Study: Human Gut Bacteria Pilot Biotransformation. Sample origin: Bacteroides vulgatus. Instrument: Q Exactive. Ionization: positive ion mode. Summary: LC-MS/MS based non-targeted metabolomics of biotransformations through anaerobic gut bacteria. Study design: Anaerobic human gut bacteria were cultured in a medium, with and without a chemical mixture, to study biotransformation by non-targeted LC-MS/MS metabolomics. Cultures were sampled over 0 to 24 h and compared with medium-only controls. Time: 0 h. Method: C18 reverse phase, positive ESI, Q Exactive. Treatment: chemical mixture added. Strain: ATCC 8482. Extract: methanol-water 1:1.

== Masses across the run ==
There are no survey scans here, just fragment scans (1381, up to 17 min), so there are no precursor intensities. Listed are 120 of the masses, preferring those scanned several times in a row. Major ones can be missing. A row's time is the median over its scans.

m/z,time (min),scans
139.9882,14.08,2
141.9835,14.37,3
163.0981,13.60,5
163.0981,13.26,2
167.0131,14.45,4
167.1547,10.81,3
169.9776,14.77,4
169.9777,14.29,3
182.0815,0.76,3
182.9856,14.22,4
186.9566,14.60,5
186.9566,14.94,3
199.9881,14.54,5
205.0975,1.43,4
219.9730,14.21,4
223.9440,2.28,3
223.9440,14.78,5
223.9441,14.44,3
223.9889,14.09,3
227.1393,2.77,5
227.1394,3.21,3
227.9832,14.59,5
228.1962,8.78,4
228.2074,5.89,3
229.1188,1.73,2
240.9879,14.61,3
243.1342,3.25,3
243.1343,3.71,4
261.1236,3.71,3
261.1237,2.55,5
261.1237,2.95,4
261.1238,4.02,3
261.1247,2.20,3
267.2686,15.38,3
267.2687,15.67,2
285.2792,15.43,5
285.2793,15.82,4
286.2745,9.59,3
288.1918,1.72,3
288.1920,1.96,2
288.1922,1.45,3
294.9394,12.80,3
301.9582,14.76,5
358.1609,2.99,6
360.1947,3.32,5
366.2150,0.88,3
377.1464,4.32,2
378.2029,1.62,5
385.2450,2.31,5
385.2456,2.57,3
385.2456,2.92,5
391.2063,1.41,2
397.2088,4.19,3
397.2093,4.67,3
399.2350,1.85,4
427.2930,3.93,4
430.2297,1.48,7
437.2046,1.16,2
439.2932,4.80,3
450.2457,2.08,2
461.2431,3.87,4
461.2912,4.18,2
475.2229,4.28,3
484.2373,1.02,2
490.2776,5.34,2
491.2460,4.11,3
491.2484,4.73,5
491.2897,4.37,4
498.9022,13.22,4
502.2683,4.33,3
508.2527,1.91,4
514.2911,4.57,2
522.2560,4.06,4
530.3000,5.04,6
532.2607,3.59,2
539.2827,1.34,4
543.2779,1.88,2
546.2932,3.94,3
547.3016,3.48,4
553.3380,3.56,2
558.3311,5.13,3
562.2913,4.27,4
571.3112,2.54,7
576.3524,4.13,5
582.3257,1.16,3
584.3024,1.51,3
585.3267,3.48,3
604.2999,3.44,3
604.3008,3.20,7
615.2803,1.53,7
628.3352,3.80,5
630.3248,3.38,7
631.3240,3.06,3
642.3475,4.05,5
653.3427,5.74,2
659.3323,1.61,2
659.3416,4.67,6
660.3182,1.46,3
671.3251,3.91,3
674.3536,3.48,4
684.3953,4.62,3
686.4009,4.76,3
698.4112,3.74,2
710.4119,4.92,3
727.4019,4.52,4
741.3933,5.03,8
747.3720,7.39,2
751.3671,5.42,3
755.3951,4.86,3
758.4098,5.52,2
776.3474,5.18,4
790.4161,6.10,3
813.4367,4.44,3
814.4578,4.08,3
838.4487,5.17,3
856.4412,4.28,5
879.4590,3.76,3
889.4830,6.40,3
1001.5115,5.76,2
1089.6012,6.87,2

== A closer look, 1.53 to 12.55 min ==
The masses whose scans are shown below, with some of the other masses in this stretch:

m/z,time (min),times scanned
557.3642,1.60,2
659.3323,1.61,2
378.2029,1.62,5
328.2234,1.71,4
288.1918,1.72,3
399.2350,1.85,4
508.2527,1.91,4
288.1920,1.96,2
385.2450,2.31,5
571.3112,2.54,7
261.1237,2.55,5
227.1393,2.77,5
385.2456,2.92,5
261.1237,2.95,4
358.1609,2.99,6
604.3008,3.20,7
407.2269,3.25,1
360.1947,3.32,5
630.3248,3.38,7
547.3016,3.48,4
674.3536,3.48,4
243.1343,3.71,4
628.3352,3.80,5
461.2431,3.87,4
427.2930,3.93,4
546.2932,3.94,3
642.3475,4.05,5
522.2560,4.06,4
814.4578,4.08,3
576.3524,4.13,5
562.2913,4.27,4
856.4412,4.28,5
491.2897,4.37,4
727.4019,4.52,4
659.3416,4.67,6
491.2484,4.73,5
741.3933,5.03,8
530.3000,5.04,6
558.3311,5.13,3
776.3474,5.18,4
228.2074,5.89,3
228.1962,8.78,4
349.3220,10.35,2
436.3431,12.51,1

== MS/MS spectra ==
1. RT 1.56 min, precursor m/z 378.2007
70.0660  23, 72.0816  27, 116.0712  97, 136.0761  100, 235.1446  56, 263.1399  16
By mass alone: 136.0761 C8H10NO+, 116.0712 C5H10NO2+, 72.0816 C4H10N+, 70.0660 C4H8N+. Often a marker: 136.0761 (tyrosine immonium), 70.0660 (proline immonium); isomers are possible. Tentative formulas, best first: C17H29N3NaO5+, score 0.17.

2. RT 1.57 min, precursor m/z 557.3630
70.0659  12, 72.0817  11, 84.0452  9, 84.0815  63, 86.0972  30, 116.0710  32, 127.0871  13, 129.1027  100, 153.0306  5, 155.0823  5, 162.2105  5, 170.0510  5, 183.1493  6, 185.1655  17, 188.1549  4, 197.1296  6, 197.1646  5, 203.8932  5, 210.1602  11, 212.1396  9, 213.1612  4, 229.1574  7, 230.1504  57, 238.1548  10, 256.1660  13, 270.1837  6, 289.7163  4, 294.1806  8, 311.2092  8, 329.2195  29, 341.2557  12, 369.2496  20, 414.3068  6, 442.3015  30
By mass alone: 129.1027 C6H13N2O+, 127.0871 C6H11N2O+, 116.0710 C5H10NO2+, 86.0972 C5H12N+, 84.0815 C5H10N+, 84.0452 C4H6NO+, 70.0659 C4H8N+. Often a marker: 86.0972 (leucine or isoleucine immonium), 84.0815 (lysine or pipecolate immonium); isomers are possible.

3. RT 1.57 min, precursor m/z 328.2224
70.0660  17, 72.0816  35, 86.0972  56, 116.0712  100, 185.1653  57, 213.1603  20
Likely formula C16H29N3O4 ([M+H]+, ion C16H30N3O4+).
Peak assignments: 213.1603: C11H21N2O2+; 185.1653: C10H21N2O+; 116.0712: C5H10NO2+; 86.0972: C5H12N+; 72.0816: C4H10N+; 70.0660: C4H8N+
Structure candidates for C16H29N3O4 [M+H]+, most likely first: Ile-Val-Pro, CCC(C)C(N)C(=O)NC(C(=O)N1CCCC1C(=O)O)C(C)C: 10%; Val-Ile-Pro, CCC(C)C(NC(=O)C(N)C(C)C)C(=O)N1CCCC1C(=O)O: 8%; Leu-Val-Pro, CC(C)CC(N)C(=O)NC(C(=O)N1CCCC1C(=O)O)C(C)C: 6%; Val-Leu-Pro, CC(C)CC(NC(=O)C(N)C(C)C)C(=O)N1CCCC1C(=O)O: 4%; not listed: 72%

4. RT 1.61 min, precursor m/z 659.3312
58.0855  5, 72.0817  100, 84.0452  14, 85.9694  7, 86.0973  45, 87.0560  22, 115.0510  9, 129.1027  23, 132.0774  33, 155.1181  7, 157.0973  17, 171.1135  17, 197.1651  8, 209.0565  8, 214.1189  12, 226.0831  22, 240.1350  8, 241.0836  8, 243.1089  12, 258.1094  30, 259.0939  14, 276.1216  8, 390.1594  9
By mass alone: 171.1135 C8H15N2O2+, 129.1027 C6H13N2O+, 115.0510 C4H7N2O2+, 87.0560 C3H7N2O+, 86.0973 C5H12N+, 84.0452 C4H6NO+, 72.0817 C4H10N+. Often a marker: 86.0973 (leucine or isoleucine immonium); isomers are possible.

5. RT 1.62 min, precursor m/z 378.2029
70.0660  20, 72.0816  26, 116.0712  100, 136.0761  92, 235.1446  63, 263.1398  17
Likely formula C19H27N3O5 ([M+H]+, ion C19H28N3O5+).
Peak assignments: 263.1398: C14H19N2O3+; 235.1446: C13H19N2O2+; 136.0761: C8H10NO+; 116.0712: C5H10NO2+; 72.0816: C4H10N+; 70.0660: C4H8N+
Structure candidates for C19H27N3O5 [M+H]+, most likely first: Val-Tyr-Pro, CC(C)C(N)C(=O)NC(Cc1ccc(O)cc1)C(=O)N1CCCC1C(=O)O: 27%; Tyr-Val-Pro, CC(C)C(NC(=O)C(N)Cc1ccc(O)cc1)C(=O)N1CCCC1C(=O)O: 20%; not listed: 53%

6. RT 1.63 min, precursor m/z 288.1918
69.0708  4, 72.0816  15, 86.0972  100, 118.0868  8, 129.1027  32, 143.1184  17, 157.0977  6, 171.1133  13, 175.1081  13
[M+H]+ of C13H25N3O4; a weak lead is Ile-Gly-Val, CCC(C)C(N)C(=O)NCC(=O)NC(C(=O)O)C(C)C or something close to it.
Peak assignments: 175.1081: C7H15N2O3+; 171.1133: C8H15N2O2+; 157.0977: C7H13N2O2+; 143.1184: C7H15N2O+; 129.1027: C6H13N2O+; 118.0868: C5H12NO2+; 86.0972: C5H12N+; 72.0816: C4H10N+; 69.0708: C5H9+

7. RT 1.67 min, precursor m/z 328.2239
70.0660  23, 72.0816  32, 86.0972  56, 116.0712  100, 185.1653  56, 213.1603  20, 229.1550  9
Likely formula C16H29N3O4 ([M+H]+, ion C16H30N3O4+).
Peak assignments: 229.1550: C11H21N2O3+ (loss of C5H9NO); 213.1603: C11H21N2O2+; 185.1653: C10H21N2O+; 116.0712: C5H10NO2+; 86.0972: C5H12N+; 72.0816: C4H10N+; 70.0660: C4H8N+
Structure candidates for C16H29N3O4 [M+H]+, most likely first: Ile-Val-Pro, CCC(C)C(N)C(=O)NC(C(=O)N1CCCC1C(=O)O)C(C)C: 10%; Val-Ile-Pro, CCC(C)C(NC(=O)C(N)C(C)C)C(=O)N1CCCC1C(=O)O: 8%; Leu-Val-Pro, CC(C)CC(N)C(=O)NC(C(=O)N1CCCC1C(=O)O)C(C)C: 6%; Val-Leu-Pro, CC(C)CC(NC(=O)C(N)C(C)C)C(=O)N1CCCC1C(=O)O: 4%; not listed: 72%

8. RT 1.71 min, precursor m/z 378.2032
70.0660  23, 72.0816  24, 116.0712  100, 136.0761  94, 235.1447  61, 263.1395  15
Likely formula C19H27N3O5 ([M+H]+, ion C19H28N3O5+).
Peak assignments: 263.1395: C14H19N2O3+; 235.1447: C13H19N2O2+; 136.0761: C8H10NO+; 116.0712: C5H10NO2+; 72.0816: C4H10N+; 70.0660: C4H8N+
Structure candidates for C19H27N3O5 [M+H]+, most likely first: Val-Tyr-Pro, CC(C)C(N)C(=O)NC(Cc1ccc(O)cc1)C(=O)N1CCCC1C(=O)O: 27%; Tyr-Val-Pro, CC(C)C(NC(=O)C(N)Cc1ccc(O)cc1)C(=O)N1CCCC1C(=O)O: 20%; not listed: 53%

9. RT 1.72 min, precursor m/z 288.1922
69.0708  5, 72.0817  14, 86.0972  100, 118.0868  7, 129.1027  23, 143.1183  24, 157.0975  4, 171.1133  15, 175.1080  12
[M+H]+ of C13H25N3O4; a weak lead is Ile-Gly-Val, CCC(C)C(N)C(=O)NCC(=O)NC(C(=O)O)C(C)C or something close to it.
Peak assignments: 175.1080: C7H15N2O3+; 171.1133: C8H15N2O2+; 157.0975: C7H13N2O2+; 143.1183: C7H15N2O+; 129.1027: C6H13N2O+; 118.0868: C5H12NO2+; 86.0972: C5H12N+; 72.0817: C4H10N+; 69.0708: C5H9+

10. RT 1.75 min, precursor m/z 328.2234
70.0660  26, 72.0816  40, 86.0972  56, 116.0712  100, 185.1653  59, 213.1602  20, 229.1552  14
Likely formula C16H29N3O4 ([M+H]+, ion C16H30N3O4+).
Peak assignments: 229.1552: C11H21N2O3+ (loss of C5H9NO); 213.1602: C11H21N2O2+; 185.1653: C10H21N2O+; 116.0712: C5H10NO2+; 86.0972: C5H12N+; 72.0816: C4H10N+; 70.0660: C4H8N+
Structure candidates for C16H29N3O4 [M+H]+, most likely first: Ile-Val-Pro, CCC(C)C(N)C(=O)NC(C(=O)N1CCCC1C(=O)O)C(C)C: 10%; Val-Ile-Pro, CCC(C)C(NC(=O)C(N)C(C)C)C(=O)N1CCCC1C(=O)O: 8%; Leu-Val-Pro, CC(C)CC(N)C(=O)NC(C(=O)N1CCCC1C(=O)O)C(C)C: 6%; Val-Leu-Pro, CC(C)CC(NC(=O)C(N)C(C)C)C(=O)N1CCCC1C(=O)O: 4%; not listed: 72%

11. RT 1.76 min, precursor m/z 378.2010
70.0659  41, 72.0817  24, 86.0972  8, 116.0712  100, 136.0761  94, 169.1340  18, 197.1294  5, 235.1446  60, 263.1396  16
By mass alone: 169.1340 C9H17N2O+, 136.0761 C8H10NO+, 116.0712 C5H10NO2+, 86.0972 C5H12N+, 72.0817 C4H10N+, 70.0659 C4H8N+. Often a marker: 136.0761 (tyrosine immonium), 70.0659 (proline immonium); isomers are possible. Tentative formulas, best first: C17H29N3NaO5+, score 0.14.

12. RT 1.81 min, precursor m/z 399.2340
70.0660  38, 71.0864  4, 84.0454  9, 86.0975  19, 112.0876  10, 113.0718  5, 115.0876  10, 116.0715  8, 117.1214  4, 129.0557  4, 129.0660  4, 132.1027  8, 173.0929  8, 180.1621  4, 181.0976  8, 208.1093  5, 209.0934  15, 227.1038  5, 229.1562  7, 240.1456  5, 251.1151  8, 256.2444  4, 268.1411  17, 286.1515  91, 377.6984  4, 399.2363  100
Likely magnesium adduct ion: MgC18H35N2O6+.

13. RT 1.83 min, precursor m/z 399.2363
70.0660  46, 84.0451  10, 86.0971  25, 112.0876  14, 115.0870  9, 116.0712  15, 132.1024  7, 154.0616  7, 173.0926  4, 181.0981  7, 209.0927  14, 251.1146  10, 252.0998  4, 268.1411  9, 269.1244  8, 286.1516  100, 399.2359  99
Likely magnesium adduct ion: MgC18H35N2O6+.

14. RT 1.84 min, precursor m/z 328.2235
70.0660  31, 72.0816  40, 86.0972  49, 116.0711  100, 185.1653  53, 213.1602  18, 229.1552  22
Likely formula C16H29N3O4 ([M+H]+, ion C16H30N3O4+).
Peak assignments: 229.1552: C11H21N2O3+ (loss of C5H9NO); 213.1602: C11H21N2O2+; 185.1653: C10H21N2O+; 116.0711: C5H10NO2+; 86.0972: C5H12N+; 72.0816: C4H10N+; 70.0660: C4H8N+
Structure candidates for C16H29N3O4 [M+H]+, most likely first: Ile-Val-Pro, CCC(C)C(N)C(=O)NC(C(=O)N1CCCC1C(=O)O)C(C)C: 10%; Val-Ile-Pro, CCC(C)C(NC(=O)C(N)C(C)C)C(=O)N1CCCC1C(=O)O: 8%; Leu-Val-Pro, CC(C)CC(N)C(=O)NC(C(=O)N1CCCC1C(=O)O)C(C)C: 6%; Val-Leu-Pro, CC(C)CC(NC(=O)C(N)C(C)C)C(=O)N1CCCC1C(=O)O: 4%; not listed: 72%

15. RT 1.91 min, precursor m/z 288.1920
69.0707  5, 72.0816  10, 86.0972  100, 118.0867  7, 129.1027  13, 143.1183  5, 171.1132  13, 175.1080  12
[M+H]+ of C13H25N3O4; a weak lead is Ile-Gly-Val, CCC(C)C(N)C(=O)NCC(=O)NC(C(=O)O)C(C)C or something close to it.
Peak assignments: 175.1080: C7H15N2O3+; 171.1132: C8H15N2O2+; 143.1183: C7H15N2O+; 129.1027: C6H13N2O+; 118.0867: C5H12NO2+; 86.0972: C5H12N+; 72.0816: C4H10N+; 69.0707: C5H9+

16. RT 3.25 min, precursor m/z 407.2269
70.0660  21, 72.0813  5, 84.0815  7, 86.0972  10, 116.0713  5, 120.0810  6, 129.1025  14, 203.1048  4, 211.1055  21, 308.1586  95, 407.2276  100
Likely formula C18H32N4O5 ([M+Na]+, ion C18H32N4NaO5+).
Peak assignments: 407.2276: C18H32N4NaO5+ (precursor); 308.1586: C13H23N3NaO4+ (loss of C5H9NO); 211.1055: C8H16N2NaO3+; 203.1048: C11H16NaO2+; 129.1025: C6H13N2O+; 120.0810: C8H10N+; 116.0713: C5H10NO2+; 86.0972: C5H12N+; 84.0815: C5H10N+; 72.0813: C4H10N+; 70.0660: C4H8N+
Structure candidates for C18H32N4O5 [M+Na]+, most likely first: CCC(C)C(N)C(=O)NCC(=O)N1CCCC1C(=O)NC(C(=O)O)C(C)C (in silico): 12%; CC(C)CC(N)C(=O)NCC(=O)N1CCCC1C(=O)NC(C(=O)O)C(C)C (in silico): 12%; not listed: 76%

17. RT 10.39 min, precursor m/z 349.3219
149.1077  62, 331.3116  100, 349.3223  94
Ion formula C22H41N2O+; adduct and structure open.
Peak assignments: 349.3223: C22H41N2O+ (precursor); 331.3116: C22H39N2+ (loss of H2O); 149.1077: C9H13N2+
Structure candidates, most likely first: CCCCCCCCCCCCCCC1([O-])C=CC2=[N+](C)CCCN21 as [M+H]+: 9%; 4-(4,5-dihydro-1H-imidazol-2-yl)nonadeca-3,5-dien-1-ol, CCCCCCCCCCCCCC=CC(=CCCO)C1=NCCN1 as [M+H]+: 5%; CCCCCCCCCCCCCCC1(O)C=CC2=[N+](C)CCCN21 as [M]+: 5%; 1-(2-heptadec-8-enylimidazol-1-yl)ethanol, CCCCCCCCC=CCCCCCCCc1nccn1C(C)O as [M+H]+: 4%; not listed: 77%

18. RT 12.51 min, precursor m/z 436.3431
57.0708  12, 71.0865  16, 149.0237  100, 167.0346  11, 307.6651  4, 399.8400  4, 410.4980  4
Likely formula C26H42O4 ([M+NH4]+, ion C26H46NO4+).
Peak assignments: 167.0346: C8H7O4+; 149.0237: C8H5O3+; 71.0865: C5H11+; 57.0708: C4H9+
Structure candidates for C26H42O4 [M+NH4]+, most likely first: Dinonyl phthalate, CCCCCCCCCOC(=O)c1ccccc1C(=O)OCCCCCCCCC: 11%; Octyl decyl phthalate, CCCCCCCCCCOC(=O)c1ccccc1C(=O)OCCCCCCCC: 5%; 1-O-heptyl 2-O-undecyl benzene-1,2-dicarboxylate, CCCCCCCCCCCOC(=O)c1ccccc1C(=O)OCCCCCCC: 4%; bis(2-ethylheptyl) benzene-1,2-dicarboxylate, CCCCCC(CC)COC(=O)c1ccccc1C(=O)OCC(CC)CCCCC: 3%; not listed: 77%

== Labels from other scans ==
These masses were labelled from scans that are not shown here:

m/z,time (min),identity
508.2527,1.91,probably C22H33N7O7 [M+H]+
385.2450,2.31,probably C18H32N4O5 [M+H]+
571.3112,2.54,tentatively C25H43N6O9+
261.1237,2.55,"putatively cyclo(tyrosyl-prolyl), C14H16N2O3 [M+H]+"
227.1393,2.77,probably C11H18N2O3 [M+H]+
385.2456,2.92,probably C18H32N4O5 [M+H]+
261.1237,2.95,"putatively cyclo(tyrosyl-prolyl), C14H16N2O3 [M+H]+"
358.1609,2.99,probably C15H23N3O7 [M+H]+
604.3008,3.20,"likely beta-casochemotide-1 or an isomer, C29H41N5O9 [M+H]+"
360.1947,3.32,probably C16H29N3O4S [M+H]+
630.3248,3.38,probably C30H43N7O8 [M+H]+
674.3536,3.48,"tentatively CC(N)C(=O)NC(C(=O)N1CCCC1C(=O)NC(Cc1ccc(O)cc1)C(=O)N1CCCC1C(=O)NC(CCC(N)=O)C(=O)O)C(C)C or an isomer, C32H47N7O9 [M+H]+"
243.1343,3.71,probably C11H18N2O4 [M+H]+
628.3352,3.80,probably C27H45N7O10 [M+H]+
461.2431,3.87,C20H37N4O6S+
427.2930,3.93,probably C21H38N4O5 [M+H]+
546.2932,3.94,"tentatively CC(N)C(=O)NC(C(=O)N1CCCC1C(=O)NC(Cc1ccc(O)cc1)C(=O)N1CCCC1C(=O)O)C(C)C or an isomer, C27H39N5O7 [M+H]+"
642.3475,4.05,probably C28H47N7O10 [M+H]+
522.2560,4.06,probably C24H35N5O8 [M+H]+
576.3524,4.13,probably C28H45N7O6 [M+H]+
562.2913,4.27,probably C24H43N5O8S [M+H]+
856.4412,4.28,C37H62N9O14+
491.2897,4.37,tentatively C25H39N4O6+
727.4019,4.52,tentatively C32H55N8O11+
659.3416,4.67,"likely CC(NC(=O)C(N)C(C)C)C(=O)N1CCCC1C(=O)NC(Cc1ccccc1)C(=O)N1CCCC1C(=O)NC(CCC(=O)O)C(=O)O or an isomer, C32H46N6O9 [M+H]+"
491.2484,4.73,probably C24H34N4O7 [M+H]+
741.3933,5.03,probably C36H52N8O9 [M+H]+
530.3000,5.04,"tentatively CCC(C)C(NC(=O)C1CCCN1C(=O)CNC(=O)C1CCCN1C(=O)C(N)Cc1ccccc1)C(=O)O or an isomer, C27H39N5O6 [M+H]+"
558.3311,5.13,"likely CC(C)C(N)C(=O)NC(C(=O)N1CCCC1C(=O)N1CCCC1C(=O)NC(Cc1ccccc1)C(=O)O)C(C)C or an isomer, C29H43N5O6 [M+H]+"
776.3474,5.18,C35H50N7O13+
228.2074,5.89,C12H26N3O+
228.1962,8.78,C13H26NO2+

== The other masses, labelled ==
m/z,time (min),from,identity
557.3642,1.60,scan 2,no label
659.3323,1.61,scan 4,no label
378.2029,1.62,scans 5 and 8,probably C19H27N3O5 [M+H]+
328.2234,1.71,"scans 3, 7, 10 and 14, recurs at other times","probably C16H29N3O4 [M+H]+ (perhaps background, or a peak's tail)"
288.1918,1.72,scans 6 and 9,"tentatively Ile-Gly-Val or an isomer, C13H25N3O4 [M+H]+"
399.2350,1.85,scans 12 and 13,probably a magnesium adduct ion
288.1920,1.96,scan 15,"tentatively Ile-Gly-Val or an isomer, C13H25N3O4 [M+H]+"
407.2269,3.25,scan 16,probably C18H32N4O5 [M+Na]+
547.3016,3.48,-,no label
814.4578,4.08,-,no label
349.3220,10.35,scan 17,C22H41N2O+
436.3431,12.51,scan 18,probably C26H42O4 [M+NH4]+